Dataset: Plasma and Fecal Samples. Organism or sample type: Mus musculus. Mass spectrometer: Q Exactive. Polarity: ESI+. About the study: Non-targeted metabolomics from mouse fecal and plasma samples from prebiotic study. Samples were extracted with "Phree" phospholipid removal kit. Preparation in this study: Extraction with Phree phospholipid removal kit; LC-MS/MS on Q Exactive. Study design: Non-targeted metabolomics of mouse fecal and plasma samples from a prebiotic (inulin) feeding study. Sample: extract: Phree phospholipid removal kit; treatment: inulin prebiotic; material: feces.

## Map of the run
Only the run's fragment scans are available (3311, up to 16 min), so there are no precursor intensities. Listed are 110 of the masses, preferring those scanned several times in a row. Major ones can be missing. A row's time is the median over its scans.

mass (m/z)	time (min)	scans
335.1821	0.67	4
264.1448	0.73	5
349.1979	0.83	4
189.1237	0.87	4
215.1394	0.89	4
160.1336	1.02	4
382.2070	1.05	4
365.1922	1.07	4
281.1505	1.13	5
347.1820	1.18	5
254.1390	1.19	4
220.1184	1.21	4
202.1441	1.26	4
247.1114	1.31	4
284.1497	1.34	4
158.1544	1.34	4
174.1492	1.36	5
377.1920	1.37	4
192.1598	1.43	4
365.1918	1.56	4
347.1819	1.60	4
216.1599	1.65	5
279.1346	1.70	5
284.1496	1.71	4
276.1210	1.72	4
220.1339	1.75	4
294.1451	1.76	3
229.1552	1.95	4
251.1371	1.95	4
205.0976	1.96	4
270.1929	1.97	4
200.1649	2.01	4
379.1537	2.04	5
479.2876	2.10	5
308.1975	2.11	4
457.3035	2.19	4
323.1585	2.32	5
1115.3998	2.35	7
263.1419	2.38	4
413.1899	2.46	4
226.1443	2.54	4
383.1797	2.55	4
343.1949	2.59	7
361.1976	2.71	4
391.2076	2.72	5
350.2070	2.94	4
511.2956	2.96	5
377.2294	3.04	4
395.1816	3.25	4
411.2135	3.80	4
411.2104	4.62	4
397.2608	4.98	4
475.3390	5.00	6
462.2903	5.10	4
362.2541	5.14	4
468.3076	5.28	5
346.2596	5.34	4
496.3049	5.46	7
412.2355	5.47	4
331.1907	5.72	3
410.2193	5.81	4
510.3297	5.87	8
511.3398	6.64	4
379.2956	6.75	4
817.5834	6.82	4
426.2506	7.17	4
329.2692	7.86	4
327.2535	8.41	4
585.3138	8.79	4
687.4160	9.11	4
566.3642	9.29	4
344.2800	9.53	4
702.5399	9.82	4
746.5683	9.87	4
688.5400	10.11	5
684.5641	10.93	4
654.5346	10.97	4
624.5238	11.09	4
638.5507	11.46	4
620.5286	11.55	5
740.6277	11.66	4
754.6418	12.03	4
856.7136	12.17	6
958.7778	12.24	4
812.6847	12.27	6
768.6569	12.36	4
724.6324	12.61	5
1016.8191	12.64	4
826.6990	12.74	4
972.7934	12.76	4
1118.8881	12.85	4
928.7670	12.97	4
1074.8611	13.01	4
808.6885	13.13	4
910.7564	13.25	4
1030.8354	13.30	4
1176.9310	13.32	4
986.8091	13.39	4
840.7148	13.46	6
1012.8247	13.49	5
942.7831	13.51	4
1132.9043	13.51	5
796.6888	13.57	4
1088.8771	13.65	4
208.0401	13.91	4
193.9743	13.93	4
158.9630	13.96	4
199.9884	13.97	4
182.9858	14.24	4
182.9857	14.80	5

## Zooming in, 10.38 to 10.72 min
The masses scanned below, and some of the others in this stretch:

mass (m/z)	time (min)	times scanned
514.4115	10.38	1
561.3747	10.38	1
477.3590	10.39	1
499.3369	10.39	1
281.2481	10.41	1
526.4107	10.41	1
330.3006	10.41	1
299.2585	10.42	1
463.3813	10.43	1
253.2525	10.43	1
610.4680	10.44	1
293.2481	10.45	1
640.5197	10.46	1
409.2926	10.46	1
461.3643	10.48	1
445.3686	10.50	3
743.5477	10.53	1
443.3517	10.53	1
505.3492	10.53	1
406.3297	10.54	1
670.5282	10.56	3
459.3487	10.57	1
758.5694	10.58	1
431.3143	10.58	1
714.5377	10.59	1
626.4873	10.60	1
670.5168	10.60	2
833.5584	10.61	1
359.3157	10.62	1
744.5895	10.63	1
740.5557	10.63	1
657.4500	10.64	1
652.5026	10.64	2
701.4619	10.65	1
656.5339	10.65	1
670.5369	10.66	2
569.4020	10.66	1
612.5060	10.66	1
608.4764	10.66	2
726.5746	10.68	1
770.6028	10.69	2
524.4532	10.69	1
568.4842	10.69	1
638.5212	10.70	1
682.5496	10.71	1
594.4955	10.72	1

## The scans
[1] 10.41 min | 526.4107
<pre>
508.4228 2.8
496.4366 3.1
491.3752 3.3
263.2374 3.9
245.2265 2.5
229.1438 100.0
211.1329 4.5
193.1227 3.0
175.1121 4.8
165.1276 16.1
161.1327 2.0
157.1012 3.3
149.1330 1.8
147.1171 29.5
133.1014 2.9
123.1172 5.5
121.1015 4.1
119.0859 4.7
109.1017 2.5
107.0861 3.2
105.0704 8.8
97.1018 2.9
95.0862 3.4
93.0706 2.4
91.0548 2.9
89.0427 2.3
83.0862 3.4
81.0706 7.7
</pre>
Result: Best ion formula, uncertain: C30H56NO6+. (p = 0.70).
Peaks: 81.0706 = C6H9+; 105.0704 = C8H9+; 119.0859 = C9H11+; 121.1015 = C9H13+; 123.1172 = C9H15+; 147.1171 = C11H15+; 165.1276 = C11H17O+; 175.1121 = C12H15O+; 211.1329 = C12H19O3+; 229.1438 = C12H21O4+

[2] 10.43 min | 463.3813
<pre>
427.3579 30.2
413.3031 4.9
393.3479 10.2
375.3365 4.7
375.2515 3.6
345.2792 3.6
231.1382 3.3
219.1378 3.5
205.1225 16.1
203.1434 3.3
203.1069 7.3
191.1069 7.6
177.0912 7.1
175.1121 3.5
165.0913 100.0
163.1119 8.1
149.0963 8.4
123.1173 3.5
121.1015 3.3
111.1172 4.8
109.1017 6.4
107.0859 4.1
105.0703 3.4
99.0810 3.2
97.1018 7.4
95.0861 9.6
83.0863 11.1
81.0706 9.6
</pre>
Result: Ion C29H51O4+, likely [M+H]+ of C29H50O4; structure open. (p = 0.95). Likely class: Prenol lipids.
Chance of each structure for C29H50O4 [M+H]+: 24% Cc1c(C)c2c(c(C)c1O)CCC(C)(CCCC(C)CCCC(C)(O)CCCC(C)(C)O)O2; 9% Cc1c(C)c2c(c(C)c1O)CCC(C)(CCCC(C)CC(O)CC(C)CCCC(C)(C)O)O2; 67% other
Peaks: 81.0706 = C6H9+; 83.0863 = C6H11+; 95.0861 = C7H11+; 97.1018 = C7H13+; 107.0859 = C8H11+; 109.1017 = C8H13+; 111.1172 = C8H15+; 149.0963 = C10H13O+; 163.1119 = C11H15O+; 165.0913 = C10H13O2+; 177.0912 = C11H13O2+; 191.1069 = C12H15O2+; 203.1069 = C13H15O2+; 205.1225 = C13H17O2+; 427.3579 = C29H47O2+ (loss of 2 H2O)

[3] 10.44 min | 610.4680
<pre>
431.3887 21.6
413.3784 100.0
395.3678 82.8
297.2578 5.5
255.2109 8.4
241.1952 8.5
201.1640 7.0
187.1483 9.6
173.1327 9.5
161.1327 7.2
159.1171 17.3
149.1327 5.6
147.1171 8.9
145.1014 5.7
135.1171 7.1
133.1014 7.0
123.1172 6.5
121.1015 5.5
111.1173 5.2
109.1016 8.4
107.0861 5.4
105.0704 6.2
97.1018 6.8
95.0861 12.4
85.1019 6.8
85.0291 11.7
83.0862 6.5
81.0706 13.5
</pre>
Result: Tentatively CCC(CCC(C)C1CCC2C3C(O)C=C4CC(OC5OC(CO)C(O)C(O)C5O)CCC4(C)C3CCC12C)C(C)C or a related isomer (C35H60O7, [M+NH4]+). (p = 0.50). Likely class: Steroids and steroid derivatives.
Chance of each structure for C35H60O7 [M+NH4]+: 26% CCC(CCC(C)C1CCC2C3C(O)C=C4CC(OC5OC(CO)C(O)C(O)C5O)CCC4(C)C3CCC12C)C(C)C; 74% other
Peaks: 81.0706 = C6H9+; 83.0862 = C6H11+; 85.0291 = C4H5O2+; 85.1019 = C6H13+; 95.0861 = C7H11+; 97.1018 = C7H13+; 105.0704 = C8H9+; 107.0861 = C8H11+; 109.1016 = C8H13+; 111.1173 = C8H15+; 121.1015 = C9H13+; 123.1172 = C9H15+; 133.1014 = C10H13+; 135.1171 = C10H15+; 145.1014 = C11H13+; 147.1171 = C11H15+; 149.1327 = C11H17+; 159.1171 = C12H15+; 161.1327 = C12H17+; 173.1327 = C13H17+; 187.1483 = C14H19+; 201.1640 = C15H21+; 241.1952 = C18H25+; 255.2109 = C19H27+; 297.2578 = C22H33+; 413.3784 = C29H49O+ (loss of C6H15NO6); 431.3887 = C29H51O2+ (loss of C6H13NO5)

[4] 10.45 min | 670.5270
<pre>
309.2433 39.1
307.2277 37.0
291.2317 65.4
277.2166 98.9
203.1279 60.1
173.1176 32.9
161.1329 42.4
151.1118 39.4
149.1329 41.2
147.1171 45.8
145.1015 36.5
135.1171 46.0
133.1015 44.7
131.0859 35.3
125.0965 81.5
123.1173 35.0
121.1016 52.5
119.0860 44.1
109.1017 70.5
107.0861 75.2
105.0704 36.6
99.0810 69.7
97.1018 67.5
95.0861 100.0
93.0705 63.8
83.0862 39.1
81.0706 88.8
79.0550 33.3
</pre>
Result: Ranked ion formulas (unconfirmed): C38H72NO8+, score 0.82. If right, neutral C38H71NO8, [M+H]+. If C38H72NO8+: assigned ions: 309.2433 C19H33O3+, 307.2277 C19H31O3+, 291.2317 C19H31O2+, 277.2166 C18H29O2+, 203.1279 C10H19O4+, 173.1176 C9H17O3+, 161.1329 C12H17+, 151.1118 C10H15O+, 149.1329 C11H17+, 147.1171 C11H15+, 145.1015 C11H13+, 135.1171 C10H15+, 133.1015 C10H13+, 131.0859 C10H11+, 125.0965 C8H13O+, 123.1173 C9H15+, 121.1016 C9H13+, 119.0860 C9H11+, 109.1017 C8H13+, 107.0861 C8H11+, 105.0704 C8H9+, 99.0810 C6H11O+, 97.1018 C7H13+, 95.0861 C7H11+, 93.0705 C7H9+, 83.0862 C6H11+, 81.0706 C6H9+, 79.0550 C6H7+.

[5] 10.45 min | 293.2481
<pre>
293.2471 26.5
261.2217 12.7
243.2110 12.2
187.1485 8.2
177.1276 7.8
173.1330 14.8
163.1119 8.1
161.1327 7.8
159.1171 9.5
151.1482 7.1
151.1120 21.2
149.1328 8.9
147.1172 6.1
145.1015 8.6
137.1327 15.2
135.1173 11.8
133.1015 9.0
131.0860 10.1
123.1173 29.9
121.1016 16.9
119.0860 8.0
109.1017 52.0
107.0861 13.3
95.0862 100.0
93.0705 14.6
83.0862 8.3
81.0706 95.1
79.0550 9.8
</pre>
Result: Ion formula C19H33O2+; adduct and structure open. (p = 1.00).
Peaks: 79.0550 = C6H7+; 81.0706 = C6H9+; 83.0862 = C6H11+; 93.0705 = C7H9+; 95.0862 = C7H11+ (loss of C12H22O2); 107.0861 = C8H11+ (loss of C11H22O2); 109.1017 = C8H13+ (loss of C11H20O2); 119.0860 = C9H11+ (loss of C10H22O2); 121.1016 = C9H13+ (loss of C10H20O2); 123.1173 = C9H15+ (loss of C10H18O2); 131.0860 = C10H11+; 133.1015 = C10H13+ (loss of C9H20O2); 135.1173 = C10H15+ (loss of C9H18O2); 137.1327 = C10H17+ (loss of C9H16O2); 145.1015 = C11H13+; 147.1172 = C11H15+ (loss of C8H18O2); 149.1328 = C11H17+ (loss of C8H16O2); 151.1120 = C10H15O+ (loss of C9H18O); 151.1482 = C11H19+ (loss of C8H14O2); 159.1171 = C12H15+; 161.1327 = C12H17+ (loss of C7H16O2); 163.1119 = C11H15O+ (loss of C8H18O); 177.1276 = C12H17O+ (loss of C7H16O); 243.2110 = C18H27+; 261.2217 = C18H29O+ (loss of CH4O); 293.2471 = C19H33O2+ (precursor)

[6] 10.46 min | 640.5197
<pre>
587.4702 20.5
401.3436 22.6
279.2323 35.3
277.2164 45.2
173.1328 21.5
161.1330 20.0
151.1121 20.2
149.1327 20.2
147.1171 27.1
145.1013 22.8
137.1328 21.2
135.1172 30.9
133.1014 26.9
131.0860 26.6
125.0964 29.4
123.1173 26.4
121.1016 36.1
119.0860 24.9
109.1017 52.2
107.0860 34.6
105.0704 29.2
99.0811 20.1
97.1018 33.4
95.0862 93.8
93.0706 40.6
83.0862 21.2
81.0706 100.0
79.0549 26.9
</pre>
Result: Low-mass fragments fit 173.1328 C13H17+, 161.1330 C12H17+, 151.1121 C10H15O+, 149.1327 C11H17+, 147.1171 C11H15+, 145.1013 C11H13+, 137.1328 C10H17+, 135.1172 C10H15+, 133.1014 C10H13+, 131.0860 C10H11+, 125.0964 C8H13O+, 123.1173 C9H15+, 121.1016 C9H13+, 119.0860 C9H11+, 109.1017 C8H13+, 107.0860 C8H11+, 105.0704 C8H9+, 99.0811 C6H11O+, 97.1018 C7H13+, 95.0862 C7H11+, 93.0706 C7H9+, 83.0862 C6H11+, 81.0706 C6H9+, 79.0549 C6H7+.

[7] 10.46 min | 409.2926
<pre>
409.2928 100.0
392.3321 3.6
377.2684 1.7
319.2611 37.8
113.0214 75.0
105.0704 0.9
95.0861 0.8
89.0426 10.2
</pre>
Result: Ion C22H42NaO5+, likely [M+Na]+ of C22H42O5; structure open. (p = 0.71).
Peaks: 113.0214 = C3H6NaO3+; 319.2611 = C19H36NaO2+ (loss of C3H6O3); 409.2928 = C22H42NaO5+ (precursor)

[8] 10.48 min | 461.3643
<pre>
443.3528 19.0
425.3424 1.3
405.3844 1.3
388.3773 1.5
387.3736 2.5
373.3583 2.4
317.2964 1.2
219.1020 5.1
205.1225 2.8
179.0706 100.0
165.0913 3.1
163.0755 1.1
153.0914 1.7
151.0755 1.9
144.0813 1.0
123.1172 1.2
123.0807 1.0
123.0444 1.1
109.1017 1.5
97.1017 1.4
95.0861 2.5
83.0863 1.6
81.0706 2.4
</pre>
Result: The ion is best explained as C29H49O4+.
Peaks: 179.0706 = C10H11O3+; 219.1020 = C13H15O3+; 443.3528 = C29H47O3+ (loss of H2O)

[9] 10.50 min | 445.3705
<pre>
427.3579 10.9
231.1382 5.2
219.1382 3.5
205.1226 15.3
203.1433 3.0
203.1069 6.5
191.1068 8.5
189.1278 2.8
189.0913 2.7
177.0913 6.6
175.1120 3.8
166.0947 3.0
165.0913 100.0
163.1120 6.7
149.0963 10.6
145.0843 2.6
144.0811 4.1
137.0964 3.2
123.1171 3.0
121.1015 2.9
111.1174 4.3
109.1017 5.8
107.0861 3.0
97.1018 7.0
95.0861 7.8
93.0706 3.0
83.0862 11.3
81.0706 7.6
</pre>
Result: Ion C29H49O3+, likely [M+H]+ of C29H48O3; structure open. (p = 0.73). Likely class: Prenol lipids.
Chance of each structure for C29H48O3 [M+H]+: 9% Cc1c(C)c2c(c(C)c1O)CC(=O)C(C)(CCCC(C)CCCC(C)CCCC(C)C)O2; 7% Cc1c(C)c2c(c(C)c1O)CCC(C)(CCCC(C)CCCC(C)CCCC1(C)CO1)O2 (in silico); 3% Cc1c(C)c2c(c(C)c1O)CCC(C)(CCCC(C)CCCC(C)CCC1OC1(C)C)O2 (in silico); 81% other
Peaks: 81.0706 = C6H9+; 83.0862 = C6H11+; 95.0861 = C7H11+; 97.1018 = C7H13+; 109.1017 = C8H13+; 111.1174 = C8H15+; 149.0963 = C10H13O+; 163.1120 = C11H15O+; 165.0913 = C10H13O2+; 177.0913 = C11H13O2+; 191.1068 = C12H15O2+; 203.1069 = C13H15O2+; 205.1226 = C13H17O2+; 231.1382 = C15H19O2+; 427.3579 = C29H47O2+ (loss of H2O)

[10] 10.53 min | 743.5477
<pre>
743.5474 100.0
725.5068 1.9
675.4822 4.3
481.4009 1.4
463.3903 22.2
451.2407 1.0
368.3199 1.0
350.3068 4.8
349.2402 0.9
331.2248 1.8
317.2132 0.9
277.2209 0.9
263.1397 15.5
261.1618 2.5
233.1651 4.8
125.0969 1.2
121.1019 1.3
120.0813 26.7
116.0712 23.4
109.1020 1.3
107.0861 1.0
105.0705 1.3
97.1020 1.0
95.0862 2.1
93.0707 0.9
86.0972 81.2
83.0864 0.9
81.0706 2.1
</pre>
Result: Low-mass fragments fit 120.0813 C8H10N+, 116.0712 C5H10NO2+, 86.0972 C5H12N+.

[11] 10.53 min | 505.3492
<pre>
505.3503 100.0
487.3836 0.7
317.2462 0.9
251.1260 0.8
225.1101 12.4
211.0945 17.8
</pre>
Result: Ranked ion formulas (unconfirmed): C28H50NaO6+, score 0.09.

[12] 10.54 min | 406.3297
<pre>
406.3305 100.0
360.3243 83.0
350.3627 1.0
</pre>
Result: Ion C23H45NNaO3+, likely [M+Na]+ of C23H45NO3; structure open. (p = 0.71).
Chance of each structure for C23H45NO3 [M+Na]+: 26% Serinolamide A, CCCCCCCCCCCCCC=CCCC(=O)N(C)C(CO)COC; 4% 11-(dodecanoylamino)undecanoic acid, CCCCCCCCCCCC(=O)NCCCCCCCCCCC(=O)O; 70% other
Peaks: 360.3243 = C22H43NNaO+ (loss of CH2O2); 406.3305 = C23H45NNaO3+ (precursor)

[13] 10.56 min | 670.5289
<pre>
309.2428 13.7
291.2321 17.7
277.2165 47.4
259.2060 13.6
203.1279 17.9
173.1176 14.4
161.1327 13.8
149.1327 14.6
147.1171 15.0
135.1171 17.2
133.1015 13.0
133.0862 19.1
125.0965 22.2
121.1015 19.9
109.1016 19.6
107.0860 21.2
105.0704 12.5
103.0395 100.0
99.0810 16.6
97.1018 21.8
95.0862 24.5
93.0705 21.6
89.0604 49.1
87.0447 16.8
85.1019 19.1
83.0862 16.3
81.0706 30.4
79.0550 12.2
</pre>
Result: Ranked ion formulas (unconfirmed): C38H72NO8+, score 0.21. Low-mass fragments fit 161.1327 C12H17+, 149.1327 C11H17+, 147.1171 C11H15+, 135.1171 C10H15+, 133.1015 C10H13+, 125.0965 C8H13O+, 121.1015 C9H13+, 109.1016 C8H13+, 107.0860 C8H11+, 105.0704 C8H9+, 103.0395 C4H7O3+, 99.0810 C6H11O+, 97.1018 C7H13+, 95.0862 C7H11+, 93.0705 C7H9+, 89.0604 C4H9O2+, 87.0447 C4H7O2+, 85.1019 C6H13+, 83.0862 C6H11+, 81.0706 C6H9+, 79.0550 C6H7+.

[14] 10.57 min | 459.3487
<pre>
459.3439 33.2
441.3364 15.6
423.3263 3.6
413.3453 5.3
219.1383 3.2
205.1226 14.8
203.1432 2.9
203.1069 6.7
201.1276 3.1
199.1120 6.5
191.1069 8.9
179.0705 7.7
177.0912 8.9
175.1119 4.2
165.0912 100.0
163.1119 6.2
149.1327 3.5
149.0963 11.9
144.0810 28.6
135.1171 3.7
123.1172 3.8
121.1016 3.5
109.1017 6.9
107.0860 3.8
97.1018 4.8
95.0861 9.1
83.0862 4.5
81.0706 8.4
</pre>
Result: Ion formula C29H47O4+; adduct and structure open. (p = 1.00).
Peaks: 81.0706 = C6H9+; 83.0862 = C6H11+; 95.0861 = C7H11+; 97.1018 = C7H13+; 109.1017 = C8H13+; 149.0963 = C10H13O+; 163.1119 = C11H15O+; 165.0912 = C10H13O2+; 175.1119 = C12H15O+; 177.0912 = C11H13O2+; 179.0705 = C10H11O3+; 191.1069 = C12H15O2+; 199.1120 = C14H15O+; 203.1069 = C13H15O2+; 205.1226 = C13H17O2+; 441.3364 = C29H45O3+ (loss of H2O); 459.3439 = C29H47O4+ (precursor)

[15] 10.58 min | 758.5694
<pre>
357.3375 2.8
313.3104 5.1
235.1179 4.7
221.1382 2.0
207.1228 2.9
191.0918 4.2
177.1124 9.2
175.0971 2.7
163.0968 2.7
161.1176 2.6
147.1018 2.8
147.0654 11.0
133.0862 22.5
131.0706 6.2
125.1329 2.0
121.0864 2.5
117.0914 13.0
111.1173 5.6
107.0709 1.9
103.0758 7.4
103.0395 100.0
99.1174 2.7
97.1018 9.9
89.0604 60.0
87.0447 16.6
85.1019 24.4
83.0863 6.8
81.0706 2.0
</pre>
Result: Low-mass fragments fit 131.0706 C6H11O3+, 117.0914 C6H13O2+, 111.1173 C8H15+, 103.0758 C5H11O2+, 103.0395 C4H7O3+, 97.1018 C7H13+, 89.0604 C4H9O2+, 87.0447 C4H7O2+, 85.1019 C6H13+, 83.0863 C6H11+.

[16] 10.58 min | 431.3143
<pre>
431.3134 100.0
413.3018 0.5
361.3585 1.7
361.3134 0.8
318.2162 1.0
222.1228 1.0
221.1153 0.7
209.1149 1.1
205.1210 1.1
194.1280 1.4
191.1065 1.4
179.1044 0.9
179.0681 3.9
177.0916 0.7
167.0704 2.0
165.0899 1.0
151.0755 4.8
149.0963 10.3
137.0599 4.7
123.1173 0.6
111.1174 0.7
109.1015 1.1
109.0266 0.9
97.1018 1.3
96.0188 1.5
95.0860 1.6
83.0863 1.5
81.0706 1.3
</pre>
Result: Best ion formula, uncertain: C25H44NaO4+. Another ion of the same compound would help confirm this. (p = 0.56).
Peaks: 81.0706 = C6H9+; 83.0863 = C6H11+; 95.0860 = C7H11+; 97.1018 = C7H13+; 109.0266 = C4H6NaO2+; 109.1015 = C8H13+; 111.1174 = C8H15+; 123.1173 = C9H15+; 137.0599 = C8H9O2+; 149.0963 = C10H13O+; 151.0755 = C9H11O2+; 165.0899 = C8H14NaO2+; 167.0704 = C9H11O3+; 177.0916 = C11H13O2+; 179.0681 = C8H12NaO3+; 179.1044 = C9H16NaO2+; 191.1065 = C12H15O2+; 205.1210 = C11H18NaO2+; 209.1149 = C10H18NaO3+; 221.1153 = C11H18NaO3+; 431.3134 = C25H44NaO4+ (precursor)

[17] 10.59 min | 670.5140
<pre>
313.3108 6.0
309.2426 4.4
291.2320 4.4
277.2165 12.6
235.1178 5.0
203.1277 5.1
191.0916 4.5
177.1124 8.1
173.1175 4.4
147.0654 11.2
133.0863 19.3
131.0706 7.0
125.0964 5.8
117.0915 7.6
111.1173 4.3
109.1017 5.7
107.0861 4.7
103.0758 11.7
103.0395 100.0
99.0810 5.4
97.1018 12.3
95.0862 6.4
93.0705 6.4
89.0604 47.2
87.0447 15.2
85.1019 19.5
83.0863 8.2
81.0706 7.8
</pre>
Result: Ion C34H72NO11+, likely [M+NH4]+ of C34H68O11; structure open. This scan alone may not settle the call. (p = 0.79).
Chance of each structure for C34H68O11 [M+NH4]+: 42% CCCCCCCCCCCCCCCCOCCOCCOCCOCCOCCOCCOCCOCCOCC(=O)O; 58% other
Peaks: 81.0706 = C6H9+; 83.0863 = C6H11+; 85.1019 = C6H13+; 87.0447 = C4H7O2+; 89.0604 = C4H9O2+; 93.0705 = C7H9+; 95.0862 = C7H11+; 97.1018 = C7H13+; 99.0810 = C6H11O+; 103.0395 = C4H7O3+; 103.0758 = C5H11O2+; 107.0861 = C8H11+; 109.1017 = C8H13+; 111.1173 = C8H15+; 117.0915 = C6H13O2+; 125.0964 = C8H13O+; 131.0706 = C6H11O3+; 133.0863 = C6H13O3+; 147.0654 = C6H11O4+; 173.1175 = C9H17O3+; 177.1124 = C8H17O4+; 191.0916 = C8H15O5+; 203.1277 = C10H19O4+; 235.1178 = C10H19O6+; 277.2165 = C18H29O2+; 291.2320 = C19H31O2+; 309.2426 = C19H33O3+; 313.3108 = C20H41O2+

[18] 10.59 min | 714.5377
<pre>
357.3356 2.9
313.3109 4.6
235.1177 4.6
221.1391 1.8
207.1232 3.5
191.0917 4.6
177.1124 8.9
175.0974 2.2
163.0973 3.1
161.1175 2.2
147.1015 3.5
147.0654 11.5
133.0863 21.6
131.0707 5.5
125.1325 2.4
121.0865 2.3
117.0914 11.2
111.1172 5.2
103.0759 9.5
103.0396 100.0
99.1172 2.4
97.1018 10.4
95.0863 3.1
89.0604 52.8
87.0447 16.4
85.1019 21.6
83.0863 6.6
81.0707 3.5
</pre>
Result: Tentatively CCCCCCCCCCCCCCCCOCCOCCOCCOCCOCCOCCOCCOCCOCCOCC(=O)O or a related isomer (C36H72O12, [M+NH4]+). (p = 0.53).
Peaks: 83.0863 = C6H11+; 85.1019 = C6H13+; 87.0447 = C4H7O2+; 89.0604 = C4H9O2+; 97.1018 = C7H13+; 103.0396 = C4H7O3+; 103.0759 = C5H11O2+; 111.1172 = C8H15+; 117.0914 = C6H13O2+; 131.0707 = C6H11O3+; 133.0863 = C6H13O3+; 147.0654 = C6H11O4+; 177.1124 = C8H17O4+; 191.0917 = C8H15O5+; 235.1177 = C10H19O6+; 313.3109 = C20H41O2+

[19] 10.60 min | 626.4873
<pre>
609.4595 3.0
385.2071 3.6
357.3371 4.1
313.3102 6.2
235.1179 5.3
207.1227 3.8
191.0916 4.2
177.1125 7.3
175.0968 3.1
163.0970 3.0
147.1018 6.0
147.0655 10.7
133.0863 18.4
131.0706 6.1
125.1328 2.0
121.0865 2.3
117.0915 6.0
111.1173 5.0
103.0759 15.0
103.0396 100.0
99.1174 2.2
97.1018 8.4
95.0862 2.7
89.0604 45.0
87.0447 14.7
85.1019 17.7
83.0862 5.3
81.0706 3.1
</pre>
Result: Tentatively CCCCCCCCCCCCCCCCOCCOCCOCCOCCOCCOCCOCCOCC(=O)O or a related isomer (C32H64O10, [M+NH4]+). (p = 0.68).
Peaks: 83.0862 = C6H11+; 85.1019 = C6H13+; 87.0447 = C4H7O2+; 89.0604 = C4H9O2+; 97.1018 = C7H13+; 103.0396 = C4H7O3+; 103.0759 = C5H11O2+; 111.1173 = C8H15+; 117.0915 = C6H13O2+; 131.0706 = C6H11O3+; 133.0863 = C6H13O3+; 147.0655 = C6H11O4+; 147.1018 = C7H15O3+; 177.1125 = C8H17O4+; 191.0916 = C8H15O5+; 235.1179 = C10H19O6+; 313.3102 = C20H41O2+; 357.3371 = C22H45O3+

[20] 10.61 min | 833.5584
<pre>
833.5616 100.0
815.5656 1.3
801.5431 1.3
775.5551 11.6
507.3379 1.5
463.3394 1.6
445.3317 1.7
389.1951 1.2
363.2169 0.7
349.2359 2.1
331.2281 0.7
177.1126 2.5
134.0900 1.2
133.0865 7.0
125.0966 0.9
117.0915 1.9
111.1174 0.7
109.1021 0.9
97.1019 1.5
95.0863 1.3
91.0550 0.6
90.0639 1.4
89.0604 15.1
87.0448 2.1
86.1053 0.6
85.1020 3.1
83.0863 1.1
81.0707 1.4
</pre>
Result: Low-mass fragments fit 133.0865 C6H13O3+, 125.0966 C8H13O+, 117.0915 C6H13O2+, 109.1021 C8H13+, 97.1019 C7H13+, 95.0863 C7H11+, 89.0604 C4H9O2+, 87.0448 C4H7O2+, 85.1020 C6H13+, 83.0863 C6H11+, 81.0707 C6H9+.

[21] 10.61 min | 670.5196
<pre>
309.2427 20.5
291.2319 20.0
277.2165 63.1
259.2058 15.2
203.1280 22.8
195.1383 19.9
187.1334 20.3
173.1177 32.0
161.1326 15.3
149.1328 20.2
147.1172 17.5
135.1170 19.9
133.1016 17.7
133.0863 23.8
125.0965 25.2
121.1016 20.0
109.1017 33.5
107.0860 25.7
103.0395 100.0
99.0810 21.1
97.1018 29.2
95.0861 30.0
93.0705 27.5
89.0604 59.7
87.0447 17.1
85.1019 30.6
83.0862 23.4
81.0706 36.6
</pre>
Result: Low-mass fragments fit 161.1326 C12H17+, 149.1328 C11H17+, 147.1172 C11H15+, 135.1170 C10H15+, 133.1016 C10H13+, 133.0863 C6H13O3+, 125.0965 C8H13O+, 121.1016 C9H13+, 109.1017 C8H13+, 107.0860 C8H11+, 103.0395 C4H7O3+, 99.0810 C6H11O+, 97.1018 C7H13+, 95.0861 C7H11+, 93.0705 C7H9+, 89.0604 C4H9O2+, 87.0447 C4H7O2+, 85.1019 C6H13+, 83.0862 C6H11+, 81.0706 C6H9+.

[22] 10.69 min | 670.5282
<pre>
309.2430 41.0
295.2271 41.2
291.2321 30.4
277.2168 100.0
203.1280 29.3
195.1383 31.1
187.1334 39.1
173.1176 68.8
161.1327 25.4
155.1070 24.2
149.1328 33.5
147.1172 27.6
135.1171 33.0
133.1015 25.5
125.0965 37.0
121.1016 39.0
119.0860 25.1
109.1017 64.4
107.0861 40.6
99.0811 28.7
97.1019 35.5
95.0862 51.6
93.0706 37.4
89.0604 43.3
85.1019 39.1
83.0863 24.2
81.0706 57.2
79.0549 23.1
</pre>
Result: Ranked ion formulas (unconfirmed): C38H72NO8+, score 0.39. Low-mass fragments fit 161.1327 C12H17+, 149.1328 C11H17+, 147.1172 C11H15+, 135.1171 C10H15+, 133.1015 C10H13+, 125.0965 C8H13O+, 121.1016 C9H13+, 119.0860 C9H11+, 109.1017 C8H13+, 107.0861 C8H11+, 99.0811 C6H11O+, 97.1019 C7H13+, 95.0862 C7H11+, 93.0706 C7H9+, 89.0604 C4H9O2+, 85.1019 C6H13+, 83.0863 C6H11+, 81.0706 C6H9+, 79.0549 C6H7+.

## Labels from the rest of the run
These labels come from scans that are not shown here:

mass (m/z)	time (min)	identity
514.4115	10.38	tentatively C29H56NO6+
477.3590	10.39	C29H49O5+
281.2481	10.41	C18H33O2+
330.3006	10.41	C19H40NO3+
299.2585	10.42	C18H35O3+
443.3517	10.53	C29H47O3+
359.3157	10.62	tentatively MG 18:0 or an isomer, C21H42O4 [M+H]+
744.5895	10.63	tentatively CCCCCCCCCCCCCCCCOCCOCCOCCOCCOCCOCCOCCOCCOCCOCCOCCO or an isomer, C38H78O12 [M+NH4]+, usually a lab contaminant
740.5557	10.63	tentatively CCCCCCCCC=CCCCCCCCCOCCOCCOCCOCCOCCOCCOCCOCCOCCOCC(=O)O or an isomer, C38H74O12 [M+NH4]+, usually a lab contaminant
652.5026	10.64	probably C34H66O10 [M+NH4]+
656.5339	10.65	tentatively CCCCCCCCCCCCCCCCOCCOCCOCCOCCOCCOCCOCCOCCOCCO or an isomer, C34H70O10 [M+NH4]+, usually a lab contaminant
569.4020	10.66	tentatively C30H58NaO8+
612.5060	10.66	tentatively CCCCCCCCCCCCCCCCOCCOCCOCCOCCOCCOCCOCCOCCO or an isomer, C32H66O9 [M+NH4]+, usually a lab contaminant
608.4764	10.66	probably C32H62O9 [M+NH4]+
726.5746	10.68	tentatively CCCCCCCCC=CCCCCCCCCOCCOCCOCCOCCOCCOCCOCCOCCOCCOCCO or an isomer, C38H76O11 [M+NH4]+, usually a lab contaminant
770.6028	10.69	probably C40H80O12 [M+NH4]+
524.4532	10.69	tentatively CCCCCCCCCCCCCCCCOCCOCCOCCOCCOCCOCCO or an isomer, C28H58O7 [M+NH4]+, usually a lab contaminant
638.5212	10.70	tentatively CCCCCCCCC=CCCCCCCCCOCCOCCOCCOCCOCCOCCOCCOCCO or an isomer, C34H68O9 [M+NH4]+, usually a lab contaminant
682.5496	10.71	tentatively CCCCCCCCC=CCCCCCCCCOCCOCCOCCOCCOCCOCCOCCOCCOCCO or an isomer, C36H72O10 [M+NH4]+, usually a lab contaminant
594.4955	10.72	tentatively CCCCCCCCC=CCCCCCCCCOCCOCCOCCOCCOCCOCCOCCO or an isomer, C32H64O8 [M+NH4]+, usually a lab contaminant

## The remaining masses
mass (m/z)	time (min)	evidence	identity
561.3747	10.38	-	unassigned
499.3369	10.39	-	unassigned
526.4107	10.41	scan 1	tentatively C30H56NO6+
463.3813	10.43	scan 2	probably C29H50O4 [M+H]+
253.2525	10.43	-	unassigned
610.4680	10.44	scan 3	tentatively CCC(CCC(C)C1CCC2C3C(O)C=C4CC(OC5OC(CO)C(O)C(O)C5O)CCC4(C)C3CCC12C)C(C)C or an isomer, C35H60O7 [M+NH4]+
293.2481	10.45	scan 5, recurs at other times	C19H33O2+ (perhaps background, or a peak's tail)
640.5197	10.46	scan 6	unassigned
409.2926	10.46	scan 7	probably C22H42O5 [M+Na]+
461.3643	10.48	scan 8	C29H49O4+
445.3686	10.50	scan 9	probably C29H48O3 [M+H]+
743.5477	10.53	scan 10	unassigned
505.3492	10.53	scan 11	unassigned
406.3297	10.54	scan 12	probably C23H45NO3 [M+Na]+
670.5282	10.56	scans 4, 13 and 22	unassigned
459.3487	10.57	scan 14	C29H47O4+
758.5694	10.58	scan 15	unassigned
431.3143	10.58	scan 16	tentatively C25H44NaO4+
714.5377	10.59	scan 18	tentatively CCCCCCCCCCCCCCCCOCCOCCOCCOCCOCCOCCOCCOCCOCCOCC(=O)O or an isomer, C36H72O12 [M+NH4]+, usually a lab contaminant
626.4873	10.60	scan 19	tentatively CCCCCCCCCCCCCCCCOCCOCCOCCOCCOCCOCCOCCOCC(=O)O or an isomer, C32H64O10 [M+NH4]+, usually a lab contaminant
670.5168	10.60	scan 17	probably C34H68O11 [M+NH4]+
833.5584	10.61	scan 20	unassigned
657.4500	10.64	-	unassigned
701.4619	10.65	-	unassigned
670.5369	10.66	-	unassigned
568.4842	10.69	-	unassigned